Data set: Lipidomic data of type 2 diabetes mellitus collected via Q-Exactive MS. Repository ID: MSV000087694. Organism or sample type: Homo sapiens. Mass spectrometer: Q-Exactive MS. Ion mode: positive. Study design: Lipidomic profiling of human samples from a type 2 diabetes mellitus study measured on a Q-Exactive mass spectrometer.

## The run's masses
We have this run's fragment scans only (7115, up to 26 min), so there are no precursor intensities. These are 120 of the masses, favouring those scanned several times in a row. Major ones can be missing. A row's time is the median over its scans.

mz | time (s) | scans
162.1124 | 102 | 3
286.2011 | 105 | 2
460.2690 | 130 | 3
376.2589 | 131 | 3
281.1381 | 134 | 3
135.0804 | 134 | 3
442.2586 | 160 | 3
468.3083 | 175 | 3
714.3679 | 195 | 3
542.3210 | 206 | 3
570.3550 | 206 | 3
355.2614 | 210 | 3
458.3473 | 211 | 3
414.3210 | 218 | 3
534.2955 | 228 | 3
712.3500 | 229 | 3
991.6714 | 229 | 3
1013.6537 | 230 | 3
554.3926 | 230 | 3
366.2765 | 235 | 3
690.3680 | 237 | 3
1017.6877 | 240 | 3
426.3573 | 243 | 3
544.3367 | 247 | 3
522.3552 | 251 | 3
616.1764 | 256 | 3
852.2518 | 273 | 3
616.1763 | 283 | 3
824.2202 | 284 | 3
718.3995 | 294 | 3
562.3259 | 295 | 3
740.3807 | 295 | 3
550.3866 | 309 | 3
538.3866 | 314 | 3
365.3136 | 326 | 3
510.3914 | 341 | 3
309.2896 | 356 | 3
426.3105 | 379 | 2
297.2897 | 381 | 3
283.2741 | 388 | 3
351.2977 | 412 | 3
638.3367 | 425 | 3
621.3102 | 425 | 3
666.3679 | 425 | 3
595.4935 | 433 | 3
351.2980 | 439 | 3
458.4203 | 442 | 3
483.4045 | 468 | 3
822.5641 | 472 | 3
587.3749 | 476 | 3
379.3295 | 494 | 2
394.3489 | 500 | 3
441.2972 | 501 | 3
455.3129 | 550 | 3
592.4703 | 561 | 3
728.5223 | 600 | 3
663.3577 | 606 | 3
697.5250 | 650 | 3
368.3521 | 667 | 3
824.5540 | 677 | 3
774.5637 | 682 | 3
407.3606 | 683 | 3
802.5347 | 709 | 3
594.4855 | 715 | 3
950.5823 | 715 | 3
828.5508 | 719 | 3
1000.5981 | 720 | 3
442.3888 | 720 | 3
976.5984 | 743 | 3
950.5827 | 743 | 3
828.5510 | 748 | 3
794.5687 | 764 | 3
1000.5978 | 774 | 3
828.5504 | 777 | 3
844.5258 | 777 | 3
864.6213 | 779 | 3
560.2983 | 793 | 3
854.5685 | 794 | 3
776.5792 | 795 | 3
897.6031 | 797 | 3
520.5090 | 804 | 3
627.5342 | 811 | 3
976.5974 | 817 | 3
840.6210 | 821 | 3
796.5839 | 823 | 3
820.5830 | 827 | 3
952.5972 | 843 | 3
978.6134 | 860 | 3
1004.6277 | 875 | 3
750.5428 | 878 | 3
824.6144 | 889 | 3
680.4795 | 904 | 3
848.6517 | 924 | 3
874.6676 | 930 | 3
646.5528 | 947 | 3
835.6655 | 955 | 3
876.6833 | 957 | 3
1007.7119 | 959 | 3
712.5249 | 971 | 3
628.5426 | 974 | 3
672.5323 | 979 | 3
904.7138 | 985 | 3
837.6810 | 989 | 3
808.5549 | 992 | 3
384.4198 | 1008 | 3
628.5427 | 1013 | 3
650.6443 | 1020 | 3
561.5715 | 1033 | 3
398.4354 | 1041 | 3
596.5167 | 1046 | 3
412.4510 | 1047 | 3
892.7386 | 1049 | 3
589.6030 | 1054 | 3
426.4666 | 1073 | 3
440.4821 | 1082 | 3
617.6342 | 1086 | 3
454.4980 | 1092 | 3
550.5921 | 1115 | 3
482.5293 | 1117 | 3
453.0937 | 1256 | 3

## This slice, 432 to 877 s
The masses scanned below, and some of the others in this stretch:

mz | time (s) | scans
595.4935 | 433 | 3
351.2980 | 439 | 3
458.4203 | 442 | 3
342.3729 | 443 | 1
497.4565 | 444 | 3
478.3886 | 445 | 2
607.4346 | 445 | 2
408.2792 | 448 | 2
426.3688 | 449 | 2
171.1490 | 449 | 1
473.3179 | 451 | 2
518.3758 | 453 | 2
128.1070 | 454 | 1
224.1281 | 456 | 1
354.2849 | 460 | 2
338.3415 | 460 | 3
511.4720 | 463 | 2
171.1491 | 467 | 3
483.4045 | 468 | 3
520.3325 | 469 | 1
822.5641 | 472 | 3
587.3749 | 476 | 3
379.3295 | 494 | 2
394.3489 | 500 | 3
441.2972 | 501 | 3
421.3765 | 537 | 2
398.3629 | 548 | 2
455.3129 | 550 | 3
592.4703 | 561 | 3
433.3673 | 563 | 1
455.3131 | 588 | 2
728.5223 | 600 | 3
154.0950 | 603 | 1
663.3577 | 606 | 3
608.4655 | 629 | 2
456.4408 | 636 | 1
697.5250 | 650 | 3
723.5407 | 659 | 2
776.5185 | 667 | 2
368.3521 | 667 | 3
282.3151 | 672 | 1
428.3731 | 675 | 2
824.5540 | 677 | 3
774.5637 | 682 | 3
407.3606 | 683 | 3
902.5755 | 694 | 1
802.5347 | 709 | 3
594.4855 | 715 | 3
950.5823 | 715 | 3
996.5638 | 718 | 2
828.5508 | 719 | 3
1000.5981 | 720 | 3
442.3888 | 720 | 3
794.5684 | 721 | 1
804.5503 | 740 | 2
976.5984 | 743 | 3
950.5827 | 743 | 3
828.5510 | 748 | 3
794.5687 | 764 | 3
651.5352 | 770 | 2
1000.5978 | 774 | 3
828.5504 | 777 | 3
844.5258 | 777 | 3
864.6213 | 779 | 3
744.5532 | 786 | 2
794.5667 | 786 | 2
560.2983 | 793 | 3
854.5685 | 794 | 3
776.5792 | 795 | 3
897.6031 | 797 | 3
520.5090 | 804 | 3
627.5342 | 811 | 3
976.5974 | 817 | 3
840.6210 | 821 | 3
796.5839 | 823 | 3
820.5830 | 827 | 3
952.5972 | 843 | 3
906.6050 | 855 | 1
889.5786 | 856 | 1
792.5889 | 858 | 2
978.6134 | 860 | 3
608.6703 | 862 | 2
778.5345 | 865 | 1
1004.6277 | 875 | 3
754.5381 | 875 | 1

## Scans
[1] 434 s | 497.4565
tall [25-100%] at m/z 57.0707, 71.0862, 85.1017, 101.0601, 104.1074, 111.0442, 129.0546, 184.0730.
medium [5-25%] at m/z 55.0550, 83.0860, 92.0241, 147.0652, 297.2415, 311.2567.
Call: Low-mass fragments fit 129.0546 C6H9O3+, 111.0442 C6H7O2+, 104.1074 C5H14NO+, 101.0601 C5H9O2+, 92.0241 C4H2N3+, 85.1017 C6H13+, 83.0860 C6H11+, 71.0862 C5H11+. Possible markers: 104.1074 (choline).

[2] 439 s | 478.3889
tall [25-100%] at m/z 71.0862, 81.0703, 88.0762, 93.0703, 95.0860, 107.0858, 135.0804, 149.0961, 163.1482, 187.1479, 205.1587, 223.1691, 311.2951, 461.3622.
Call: Ion formula probably C29H52NO4+.
Assigned peaks: 71.0862 C5H11+; 81.0703 C6H9+; 93.0703 C7H9+; 95.0860 C7H11+; 107.0858 C8H11+; 135.0804 C9H11O+; 149.0961 C10H13O+; 163.1482 C12H19+; 187.1479 C14H19+; 205.1587 C14H21O+; 223.1691 C14H23O2+; 311.2951 C20H39O2+ (C9H13NO2 lost); 461.3622 C29H49O4+ (NH3 lost)

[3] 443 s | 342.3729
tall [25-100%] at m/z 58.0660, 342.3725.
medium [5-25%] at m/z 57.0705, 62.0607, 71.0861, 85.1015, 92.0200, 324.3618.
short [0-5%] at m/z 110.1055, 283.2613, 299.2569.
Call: C22H48NO+; most likely C22H47NO as [M+H]+. No structure assigned.
Assigned peaks: 57.0705 C4H9+; 58.0660 C3H8N+; 62.0607 C2H8NO+; 71.0861 C5H11+; 85.1015 C6H13+; 342.3725 C22H48NO+ precursor

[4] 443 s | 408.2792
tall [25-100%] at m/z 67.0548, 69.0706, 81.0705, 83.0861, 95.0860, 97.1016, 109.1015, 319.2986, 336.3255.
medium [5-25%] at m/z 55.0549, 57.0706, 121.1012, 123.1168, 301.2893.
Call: Low-mass fragments fit 123.1168 C9H15+, 121.1012 C9H13+, 109.1015 C8H13+, 97.1016 C7H13+, 95.0860 C7H11+, 83.0861 C6H11+, 81.0705 C6H9+, 69.0706 C5H9+, 67.0548 C5H7+.

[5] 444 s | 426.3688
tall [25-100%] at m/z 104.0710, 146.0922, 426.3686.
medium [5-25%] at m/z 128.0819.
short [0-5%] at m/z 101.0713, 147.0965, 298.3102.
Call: Tentative formulas, best first: C24H48N3O3+ 0.85. The first would be C24H47N3O3 as [M+H]+. Assuming C24H48N3O3+: fragment formulas: 146.0922 C5H12N3O2+, 128.0819 C5H10N3O+, 104.0710 C4H10NO2+.

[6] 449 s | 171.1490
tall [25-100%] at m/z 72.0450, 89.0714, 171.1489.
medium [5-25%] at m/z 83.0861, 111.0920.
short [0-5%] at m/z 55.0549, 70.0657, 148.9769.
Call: C9H19N2O+; most likely C9H18N2O as [M+H]+. No structure assigned.
Possible structures for C9H18N2O [M+H]+ (probability): 3-Cyclohexyl-1,1-dimethylurea, CN(C)C(=O)NC1CCCCC1, p=0.28; something else, p=0.72
Assigned peaks: 55.0549 C4H7+ (C5H12N2O lost); 70.0657 C4H8N+ (C5H11NO lost); 72.0450 C3H6NO+ (C6H13N lost); 83.0861 C6H11+ (C3H8N2O lost); 89.0714 C3H9N2O+ (C6H10 lost); 111.0920 C6H11N2+ (C3H8O lost); 171.1489 C9H19N2O+ precursor

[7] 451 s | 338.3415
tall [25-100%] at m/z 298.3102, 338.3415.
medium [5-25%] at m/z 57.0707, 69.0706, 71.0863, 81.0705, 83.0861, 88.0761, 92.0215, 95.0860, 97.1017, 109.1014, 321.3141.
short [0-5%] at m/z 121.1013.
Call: The ion is C22H44NO+.
Assigned peaks: 57.0707 C4H9+; 69.0706 C5H9+; 71.0863 C5H11+; 81.0705 C6H9+; 83.0861 C6H11+; 88.0761 C4H10NO+; 95.0860 C7H11+; 97.1017 C7H13+; 109.1014 C8H13+; 121.1013 C9H13+; 298.3102 C19H40NO+ (C3H4 lost); 338.3415 C22H44NO+ precursor

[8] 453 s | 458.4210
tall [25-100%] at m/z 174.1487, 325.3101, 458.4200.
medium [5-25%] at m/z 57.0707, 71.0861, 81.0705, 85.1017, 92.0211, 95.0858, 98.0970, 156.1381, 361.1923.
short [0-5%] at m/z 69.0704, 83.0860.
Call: The ion is C27H56NO4+.
Assigned peaks: 57.0707 C4H9+; 69.0704 C5H9+; 71.0861 C5H11+; 81.0705 C6H9+; 83.0860 C6H11+; 85.1017 C6H13+; 95.0858 C7H11+; 98.0970 C6H12N+; 156.1381 C9H18NO+; 174.1487 C9H20NO2+; 325.3101 C21H41O2+ (C6H15NO2 lost); 458.4200 C27H56NO4+ precursor

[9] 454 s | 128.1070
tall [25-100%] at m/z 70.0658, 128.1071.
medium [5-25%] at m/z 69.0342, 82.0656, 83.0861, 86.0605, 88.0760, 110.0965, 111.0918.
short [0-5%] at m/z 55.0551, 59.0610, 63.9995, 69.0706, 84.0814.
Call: The ion is C7H14NO+.
Assigned peaks: 69.0342 C4H5O+ (C3H9N lost); 70.0658 C4H8N+ (C3H6O lost); 82.0656 C5H8N+ (C2H6O lost); 83.0861 C6H11+ (CH3NO lost); 86.0605 C4H8NO+ (C3H6 lost); 88.0760 C4H10NO+ (C3H4 lost); 110.0965 C7H12N+ (H2O lost); 128.1071 C7H14NO+ precursor

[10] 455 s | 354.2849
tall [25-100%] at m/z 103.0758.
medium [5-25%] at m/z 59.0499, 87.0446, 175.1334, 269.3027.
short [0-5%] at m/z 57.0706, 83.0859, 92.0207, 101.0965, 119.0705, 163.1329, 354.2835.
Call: C17H40NO6+; most likely C17H36O6 as [M+NH4]+. No structure assigned.
Possible structures for C17H36O6 [M+NH4]+ (probability): CCCCOCCOCCOCOCCOCCOCCCC, p=0.42; something else, p=0.58
Assigned peaks: 57.0706 C4H9+; 59.0499 C3H7O+; 87.0446 C4H7O2+; 103.0758 C5H11O2+; 175.1334 C9H19O3+; 354.2835 C17H40NO6+ precursor

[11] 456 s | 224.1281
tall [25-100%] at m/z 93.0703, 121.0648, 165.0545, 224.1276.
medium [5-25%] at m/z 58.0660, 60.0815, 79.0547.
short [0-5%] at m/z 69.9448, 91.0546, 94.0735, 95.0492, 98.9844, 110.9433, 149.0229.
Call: The ion is C12H18NO3+.
Possible structures for C12H18NO3 [M]+ (probability): tyrosine betaine, C[N+](C)(C)C(Cc1ccc(O)cc1)C(=O)O, p=0.10; C[N+](C)(C)CC(OC(=O)O)c1ccccc1 (in silico), p=0.05; something else, p=0.85
Assigned peaks: 58.0660 C3H8N+ (C9H10O3 lost); 60.0815 C3H10N+ (C9H8O3 lost); 79.0547 C6H7+ (C6H11NO3 lost); 91.0546 C7H7+ (C5H11NO3 lost); 93.0703 C7H9+ (C5H9NO3 lost); 95.0492 C6H7O+ (C6H11NO2 lost); 121.0648 C8H9O+ (C4H9NO2 lost); 165.0545 C9H9O3+ (C3H9N lost); 224.1276 C12H18NO3+ precursor

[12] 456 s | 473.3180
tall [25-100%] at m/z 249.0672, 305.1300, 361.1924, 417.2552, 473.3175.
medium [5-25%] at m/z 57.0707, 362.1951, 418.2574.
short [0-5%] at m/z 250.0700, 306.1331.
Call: C29H46O3P+; most likely C29H45O3P as [M+H]+. No structure assigned. Likely class: Benzene and substituted derivatives.
Possible structures for C29H45O3P [M+H]+ (probability): CC(C)(C)c1ccc(OP(C)(=O)Oc2ccc(C(C)(C)C)cc2C(C)(C)C)c(C(C)(C)C)c1, p=0.25; bis(2,4-ditert-butylphenyl) methyl phosphite, COP(Oc1ccc(C(C)(C)C)cc1C(C)(C)C)Oc1ccc(C(C)(C)C)cc1C(C)(C)C, p=0.14; Cc1cc(C(C)(C)C)c(OP(O)Oc2ccc(C(C)(C)C)cc2C(C)(C)C)c(C(C)(C)C)c1, p=0.11; something else, p=0.50
Assigned peaks: 57.0707 C4H9+; 249.0672 C13H14O3P+; 305.1300 C17H22O3P+ (C12H24 lost); 361.1924 C21H30O3P+ (C8H16 lost); 417.2552 C25H38O3P+ (C4H8 lost); 473.3175 C29H46O3P+ precursor

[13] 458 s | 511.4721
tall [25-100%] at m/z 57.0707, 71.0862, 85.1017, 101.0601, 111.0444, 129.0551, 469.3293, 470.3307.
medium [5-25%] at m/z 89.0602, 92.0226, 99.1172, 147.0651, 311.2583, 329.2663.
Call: The ion is C32H63O4+.
Assigned peaks: 57.0707 C4H9+; 71.0862 C5H11+; 85.1017 C6H13+; 99.1172 C7H15+; 101.0601 C5H9O2+; 111.0444 C6H7O2+; 129.0551 C6H9O3+; 147.0651 C6H11O4+; 311.2583 C19H35O3+

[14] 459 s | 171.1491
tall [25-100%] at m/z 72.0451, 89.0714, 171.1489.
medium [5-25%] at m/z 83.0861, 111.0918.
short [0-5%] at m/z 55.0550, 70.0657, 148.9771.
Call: C9H19N2O+; most likely C9H18N2O as [M+H]+. No structure assigned.
Possible structures for C9H18N2O [M+H]+ (probability): 3-Cyclohexyl-1,1-dimethylurea, CN(C)C(=O)NC1CCCCC1, p=0.28; something else, p=0.72
Assigned peaks: 55.0550 C4H7+ (C5H12N2O lost); 70.0657 C4H8N+ (C5H11NO lost); 72.0451 C3H6NO+ (C6H13N lost); 83.0861 C6H11+ (C3H8N2O lost); 89.0714 C3H9N2O+ (C6H10 lost); 111.0918 C6H11N2+ (C3H8O lost); 171.1489 C9H19N2O+ precursor

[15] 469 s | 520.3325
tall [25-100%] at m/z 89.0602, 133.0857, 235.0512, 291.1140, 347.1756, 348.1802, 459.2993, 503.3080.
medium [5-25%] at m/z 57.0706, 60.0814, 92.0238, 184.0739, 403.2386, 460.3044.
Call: The ion is C22H50NO12+. A better scan would help confirm this.

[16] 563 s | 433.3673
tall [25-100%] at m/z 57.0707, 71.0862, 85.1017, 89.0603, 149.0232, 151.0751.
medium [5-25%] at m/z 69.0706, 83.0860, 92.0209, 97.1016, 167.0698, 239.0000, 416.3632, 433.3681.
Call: The ion is C28H49O3+.
Possible structures for C28H48O3 [M+H]+ (probability): beta-Tocopheryl quinone, CC1=CC(=O)C(C)=C(CCC(C)(O)CCCC(C)CCCC(C)CCCC(C)C)C1=O, p=0.11; CC1=C(C)C2(O)OC(C)(CCCC(C)CCCC(C)CCCC(C)C)CCC2=CC1=O, p=0.11; gamma-tocopherylquinone, CC1=C(C)C(=O)C(CCC(C)(O)CCCC(C)CCCC(C)CCCC(C)C)=CC1=O, p=0.06; something else, p=0.72
Assigned peaks: 57.0707 C4H9+; 69.0706 C5H9+; 71.0862 C5H11+; 83.0860 C6H11+; 85.1017 C6H13+; 97.1016 C7H13+; 151.0751 C9H11O2+; 167.0698 C9H11O3+; 433.3681 C28H49O3+ precursor

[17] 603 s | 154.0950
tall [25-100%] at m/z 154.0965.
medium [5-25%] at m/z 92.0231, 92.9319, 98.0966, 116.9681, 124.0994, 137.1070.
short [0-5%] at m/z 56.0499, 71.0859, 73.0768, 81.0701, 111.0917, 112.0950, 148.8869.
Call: Low-mass fragments fit 56.0499 C3H6N+.

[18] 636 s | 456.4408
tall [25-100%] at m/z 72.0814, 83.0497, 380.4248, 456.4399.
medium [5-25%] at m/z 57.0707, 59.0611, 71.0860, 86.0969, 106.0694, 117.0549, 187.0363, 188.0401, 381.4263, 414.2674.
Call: The ion is C28H58NO3+.
Assigned peaks: 57.0707 C4H9+; 71.0860 C5H11+; 72.0814 C4H10N+; 83.0497 C5H7O+; 86.0969 C5H12N+; 117.0549 C5H9O3+; 380.4248 C26H54N+ (C2H4O3 lost); 456.4399 C28H58NO3+ precursor

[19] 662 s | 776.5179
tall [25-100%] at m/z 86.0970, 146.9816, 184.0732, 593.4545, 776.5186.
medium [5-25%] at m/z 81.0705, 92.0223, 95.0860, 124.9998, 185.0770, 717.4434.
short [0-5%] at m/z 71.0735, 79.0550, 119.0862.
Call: The ion is C42H76NNaO8P+.
Assigned peaks: 79.0550 C6H7+; 81.0705 C6H9+; 86.0970 C5H12N+; 95.0860 C7H11+; 119.0862 C9H11+; 146.9816 C2H5NaO4P+; 776.5186 C42H76NNaO8P+ precursor

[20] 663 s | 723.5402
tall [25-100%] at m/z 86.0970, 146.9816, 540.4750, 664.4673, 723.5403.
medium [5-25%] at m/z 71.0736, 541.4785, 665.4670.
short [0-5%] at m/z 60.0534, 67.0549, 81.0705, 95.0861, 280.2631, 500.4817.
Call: The ion is C39H77N2NaO6P+. Likely class: Sphingolipids.
Assigned peaks: 86.0970 C5H12N+; 146.9816 C2H5NaO4P+; 500.4817 C32H63NNaO+; 540.4750 C34H63NNaO2+ (C5H14NO4P lost); 664.4673 C36H68NNaO6P+ (C3H9N lost); 723.5403 C39H77N2NaO6P+ precursor

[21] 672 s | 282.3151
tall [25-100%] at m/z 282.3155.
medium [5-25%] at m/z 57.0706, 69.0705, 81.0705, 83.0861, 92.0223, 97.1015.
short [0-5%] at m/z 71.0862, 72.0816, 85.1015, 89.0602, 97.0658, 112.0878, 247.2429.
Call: The ion is C19H40N+.
Assigned peaks: 57.0706 C4H9+; 69.0705 C5H9+; 71.0862 C5H11+; 72.0816 C4H10N+; 81.0705 C6H9+; 83.0861 C6H11+ (C13H29N lost); 85.1015 C6H13+ (C13H27N lost); 97.1015 C7H13+ (C12H27N lost); 282.3155 C19H40N+ precursor

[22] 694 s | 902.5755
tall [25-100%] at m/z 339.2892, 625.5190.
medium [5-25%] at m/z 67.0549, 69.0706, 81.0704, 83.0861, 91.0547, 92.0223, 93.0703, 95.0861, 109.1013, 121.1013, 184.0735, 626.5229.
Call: C47H85NO13P+; most likely C47H81O13P as [M+NH4]+. No structure assigned.
Assigned peaks: 67.0549 C5H7+; 69.0706 C5H9+; 81.0704 C6H9+; 83.0861 C6H11+; 91.0547 C7H7+; 93.0703 C7H9+; 95.0861 C7H11+; 109.1013 C8H13+; 121.1013 C9H13+; 184.0735 C5H15NO4P+; 339.2892 C21H39O3+

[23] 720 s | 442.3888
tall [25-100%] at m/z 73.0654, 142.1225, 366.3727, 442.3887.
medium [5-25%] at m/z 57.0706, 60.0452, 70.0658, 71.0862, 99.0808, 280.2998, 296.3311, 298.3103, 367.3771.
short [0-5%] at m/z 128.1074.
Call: The ion is C26H52NO4+.
Assigned peaks: 57.0706 C4H9+; 60.0452 C2H6NO+; 70.0658 C4H8N+; 71.0862 C5H11+; 73.0654 C4H9O+; 99.0808 C6H11O+; 128.1074 C7H14NO+; 142.1225 C8H16NO+; 280.2998 C19H38N+ (C7H14O4 lost); 296.3311 C20H42N+ (C6H10O4 lost); 298.3103 C19H40NO+ (C7H12O3 lost); 366.3727 C24H48NO+ (C2H4O3 lost); 442.3887 C26H52NO4+ precursor

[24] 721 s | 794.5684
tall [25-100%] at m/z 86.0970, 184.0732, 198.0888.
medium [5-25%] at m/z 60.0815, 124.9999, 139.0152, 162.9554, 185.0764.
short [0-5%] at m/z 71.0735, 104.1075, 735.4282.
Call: The ion is C45H81NO8P+. Likely class: Glycerophospholipids.
Assigned peaks: 60.0815 C3H10N+; 86.0970 C5H12N+; 124.9999 C2H6O4P+; 139.0152 C3H8O4P+; 184.0732 C5H15NO4P+; 198.0888 C6H17NO4P+

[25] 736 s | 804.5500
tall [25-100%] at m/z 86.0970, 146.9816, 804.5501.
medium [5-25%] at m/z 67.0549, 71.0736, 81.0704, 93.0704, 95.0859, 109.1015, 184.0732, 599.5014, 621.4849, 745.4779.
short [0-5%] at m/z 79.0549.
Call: Ion formula probably C44H80NNaO8P+.
Assigned peaks: 67.0549 C5H7+; 79.0549 C6H7+; 81.0704 C6H9+; 86.0970 C5H12N+; 93.0704 C7H9+; 95.0859 C7H11+; 109.1015 C8H13+; 146.9816 C2H5NaO4P+; 599.5014 C37H68NaO4+; 745.4779 C41H71NaO8P+ (C3H9N lost); 804.5501 C44H80NNaO8P+ precursor

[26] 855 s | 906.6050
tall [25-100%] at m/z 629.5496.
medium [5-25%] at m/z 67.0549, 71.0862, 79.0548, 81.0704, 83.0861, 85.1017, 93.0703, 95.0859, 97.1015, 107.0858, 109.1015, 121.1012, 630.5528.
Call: phosphatidylinositol; PI 38:3; C47H85O13P; [M+NH4]+. Sum composition; the individual chains are not resolved.
Assigned peaks: 67.0549 C5H7+; 71.0862 C5H11+; 79.0548 C6H7+; 81.0704 C6H9+; 83.0861 C6H11+; 85.1017 C6H13+; 93.0703 C7H9+; 95.0859 C7H11+; 97.1015 C7H13+; 107.0858 C8H11+; 109.1015 C8H13+; 121.1012 C9H13+

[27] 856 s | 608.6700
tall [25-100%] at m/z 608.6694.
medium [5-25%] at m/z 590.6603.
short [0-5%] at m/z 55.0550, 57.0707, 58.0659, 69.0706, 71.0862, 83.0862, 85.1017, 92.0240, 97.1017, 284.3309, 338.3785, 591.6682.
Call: The ion is C41H86NO+.
Assigned peaks: 55.0550 C4H7+; 57.0707 C4H9+; 58.0659 C3H8N+; 69.0706 C5H9+; 71.0862 C5H11+; 83.0862 C6H11+; 85.1017 C6H13+; 97.1017 C7H13+; 338.3785 C23H48N+; 590.6603 C41H84N+ (H2O lost); 608.6694 C41H86NO+ precursor

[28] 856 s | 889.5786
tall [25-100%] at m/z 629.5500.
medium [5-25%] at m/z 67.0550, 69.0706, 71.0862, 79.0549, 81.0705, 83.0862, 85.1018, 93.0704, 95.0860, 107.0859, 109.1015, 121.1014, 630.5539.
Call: Elutes with scan 26, and together they fit one molecule, C47H85O13P, as [M+NH4]+ there and [M+H]+ here. That would make the ion C47H86O13P+.
Assigned peaks: 67.0550 C5H7+; 69.0706 C5H9+; 71.0862 C5H11+; 79.0549 C6H7+; 81.0705 C6H9+; 83.0862 C6H11+; 85.1018 C6H13+; 93.0704 C7H9+; 95.0860 C7H11+; 107.0859 C8H11+; 109.1015 C8H13+; 121.1014 C9H13+; 629.5500 C41H73O4+

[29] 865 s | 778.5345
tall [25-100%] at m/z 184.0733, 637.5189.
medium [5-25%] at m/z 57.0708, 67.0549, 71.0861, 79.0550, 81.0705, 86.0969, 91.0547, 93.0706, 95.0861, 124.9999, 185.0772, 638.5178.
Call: Ion formula probably C44H77NO8P+.
Assigned peaks: 57.0708 C4H9+; 67.0549 C5H7+; 71.0861 C5H11+; 79.0550 C6H7+; 81.0705 C6H9+; 86.0969 C5H12N+; 91.0547 C7H7+; 93.0706 C7H9+; 95.0861 C7H11+; 124.9999 C2H6O4P+; 184.0733 C5H15NO4P+; 638.5178 C41H68NO4+ (C3H9O4P lost)

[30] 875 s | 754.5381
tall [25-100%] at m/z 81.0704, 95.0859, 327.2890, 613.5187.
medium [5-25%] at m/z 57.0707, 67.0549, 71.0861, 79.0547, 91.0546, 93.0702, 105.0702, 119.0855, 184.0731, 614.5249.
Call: The ion is C42H77NO8P+. Likely class: Glycerophospholipids.
Assigned peaks: 57.0707 C4H9+; 67.0549 C5H7+; 71.0861 C5H11+; 79.0547 C6H7+; 81.0704 C6H9+; 91.0546 C7H7+; 93.0702 C7H9+; 95.0859 C7H11+; 105.0702 C8H9+; 119.0855 C9H11+; 184.0731 C5H15NO4P+; 613.5187 C40H69O4+ (C2H8NO4P lost)

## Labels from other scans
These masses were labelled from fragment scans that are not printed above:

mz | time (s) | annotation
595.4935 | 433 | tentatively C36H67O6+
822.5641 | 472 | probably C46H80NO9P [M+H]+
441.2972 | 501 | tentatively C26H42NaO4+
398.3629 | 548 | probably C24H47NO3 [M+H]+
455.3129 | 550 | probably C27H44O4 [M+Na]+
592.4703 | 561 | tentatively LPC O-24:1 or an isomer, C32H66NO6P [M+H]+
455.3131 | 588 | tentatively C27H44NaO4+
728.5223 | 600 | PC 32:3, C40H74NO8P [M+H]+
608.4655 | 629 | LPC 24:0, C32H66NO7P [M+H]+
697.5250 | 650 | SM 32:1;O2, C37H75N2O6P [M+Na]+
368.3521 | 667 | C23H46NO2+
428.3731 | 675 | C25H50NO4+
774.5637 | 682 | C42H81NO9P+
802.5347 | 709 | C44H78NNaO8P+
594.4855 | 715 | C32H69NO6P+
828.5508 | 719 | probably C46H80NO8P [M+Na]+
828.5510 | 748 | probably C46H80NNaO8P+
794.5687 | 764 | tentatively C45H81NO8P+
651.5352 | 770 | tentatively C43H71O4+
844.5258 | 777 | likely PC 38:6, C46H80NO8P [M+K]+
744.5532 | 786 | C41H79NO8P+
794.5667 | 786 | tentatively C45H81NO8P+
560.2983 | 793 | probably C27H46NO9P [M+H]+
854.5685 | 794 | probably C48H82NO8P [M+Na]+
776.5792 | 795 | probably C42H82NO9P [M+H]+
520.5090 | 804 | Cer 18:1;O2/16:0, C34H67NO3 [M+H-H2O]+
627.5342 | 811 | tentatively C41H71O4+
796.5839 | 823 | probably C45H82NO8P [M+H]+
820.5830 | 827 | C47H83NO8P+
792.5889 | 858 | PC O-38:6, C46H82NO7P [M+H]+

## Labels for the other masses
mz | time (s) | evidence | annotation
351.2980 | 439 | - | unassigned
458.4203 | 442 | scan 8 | C27H56NO4+
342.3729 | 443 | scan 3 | probably C22H47NO [M+H]+
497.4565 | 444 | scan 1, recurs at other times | unassigned (perhaps background, or a peak's tail)
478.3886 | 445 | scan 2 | tentatively C29H52NO4+
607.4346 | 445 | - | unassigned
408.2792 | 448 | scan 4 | unassigned
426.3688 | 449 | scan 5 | unassigned
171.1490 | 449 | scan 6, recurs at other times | probably C9H18N2O [M+H]+ (perhaps background, or a peak's tail)
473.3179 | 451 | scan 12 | probably C29H45O3P [M+H]+
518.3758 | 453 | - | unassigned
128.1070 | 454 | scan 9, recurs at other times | C7H14NO+ (perhaps background, or a peak's tail)
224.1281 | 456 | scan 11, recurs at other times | C12H18NO3+ (perhaps background, or a peak's tail)
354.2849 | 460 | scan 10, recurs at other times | probably C17H36O6 [M+NH4]+ (perhaps background, or a peak's tail)
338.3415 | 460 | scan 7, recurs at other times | C22H44NO+ (perhaps background, or a peak's tail)
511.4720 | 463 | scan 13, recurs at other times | C32H63O4+ (perhaps background, or a peak's tail)
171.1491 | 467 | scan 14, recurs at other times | probably C9H18N2O [M+H]+ (perhaps background, or a peak's tail)
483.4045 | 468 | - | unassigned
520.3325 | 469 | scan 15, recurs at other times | probably C22H50NO12+ (perhaps background, or a peak's tail)
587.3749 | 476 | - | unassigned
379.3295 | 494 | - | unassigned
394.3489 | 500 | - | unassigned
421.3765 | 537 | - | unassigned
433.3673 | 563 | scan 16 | C28H49O3+
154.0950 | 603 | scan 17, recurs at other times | unassigned (perhaps background, or a peak's tail)
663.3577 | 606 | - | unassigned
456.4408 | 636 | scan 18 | C28H58NO3+
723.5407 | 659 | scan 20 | C39H77N2NaO6P+
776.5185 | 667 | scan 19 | C42H76NNaO8P+
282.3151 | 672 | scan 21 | C19H40N+
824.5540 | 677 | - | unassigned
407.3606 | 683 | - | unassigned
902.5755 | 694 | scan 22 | probably C47H81O13P [M+NH4]+
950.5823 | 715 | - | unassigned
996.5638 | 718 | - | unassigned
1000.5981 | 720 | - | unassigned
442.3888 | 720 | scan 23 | C26H52NO4+
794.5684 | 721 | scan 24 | C45H81NO8P+
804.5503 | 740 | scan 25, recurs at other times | tentatively C44H80NNaO8P+ (perhaps background, or a peak's tail)
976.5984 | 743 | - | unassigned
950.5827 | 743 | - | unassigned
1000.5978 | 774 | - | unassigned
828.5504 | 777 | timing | probably [M+Na]+ of the molecule that gives 844.5258 (likely PC 38:6)
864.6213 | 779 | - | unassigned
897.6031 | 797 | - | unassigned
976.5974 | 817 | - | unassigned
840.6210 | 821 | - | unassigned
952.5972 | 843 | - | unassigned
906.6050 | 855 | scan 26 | PI 38:3, C47H85O13P [M+NH4]+
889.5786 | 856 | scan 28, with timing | probably [M+H]+ of the molecule that gives 906.6050 (PI 38:3)
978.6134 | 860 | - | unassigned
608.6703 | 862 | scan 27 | C41H86NO+
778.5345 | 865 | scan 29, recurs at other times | tentatively C44H77NO8P+ (perhaps background, or a peak's tail)
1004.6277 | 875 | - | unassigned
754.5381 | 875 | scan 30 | C42H77NO8P+

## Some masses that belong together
- At 777 s, 2 masses probably come from one molecule, likely PC 38:6 (C46H80NO8P): 844.5258 [M+K]+ and 828.5504 [M+Na]+.
- At 855 s, 2 masses probably come from one molecule, PI 38:3 (C47H85O13P): 906.6050 [M+NH4]+ and 889.5786 [M+H]+.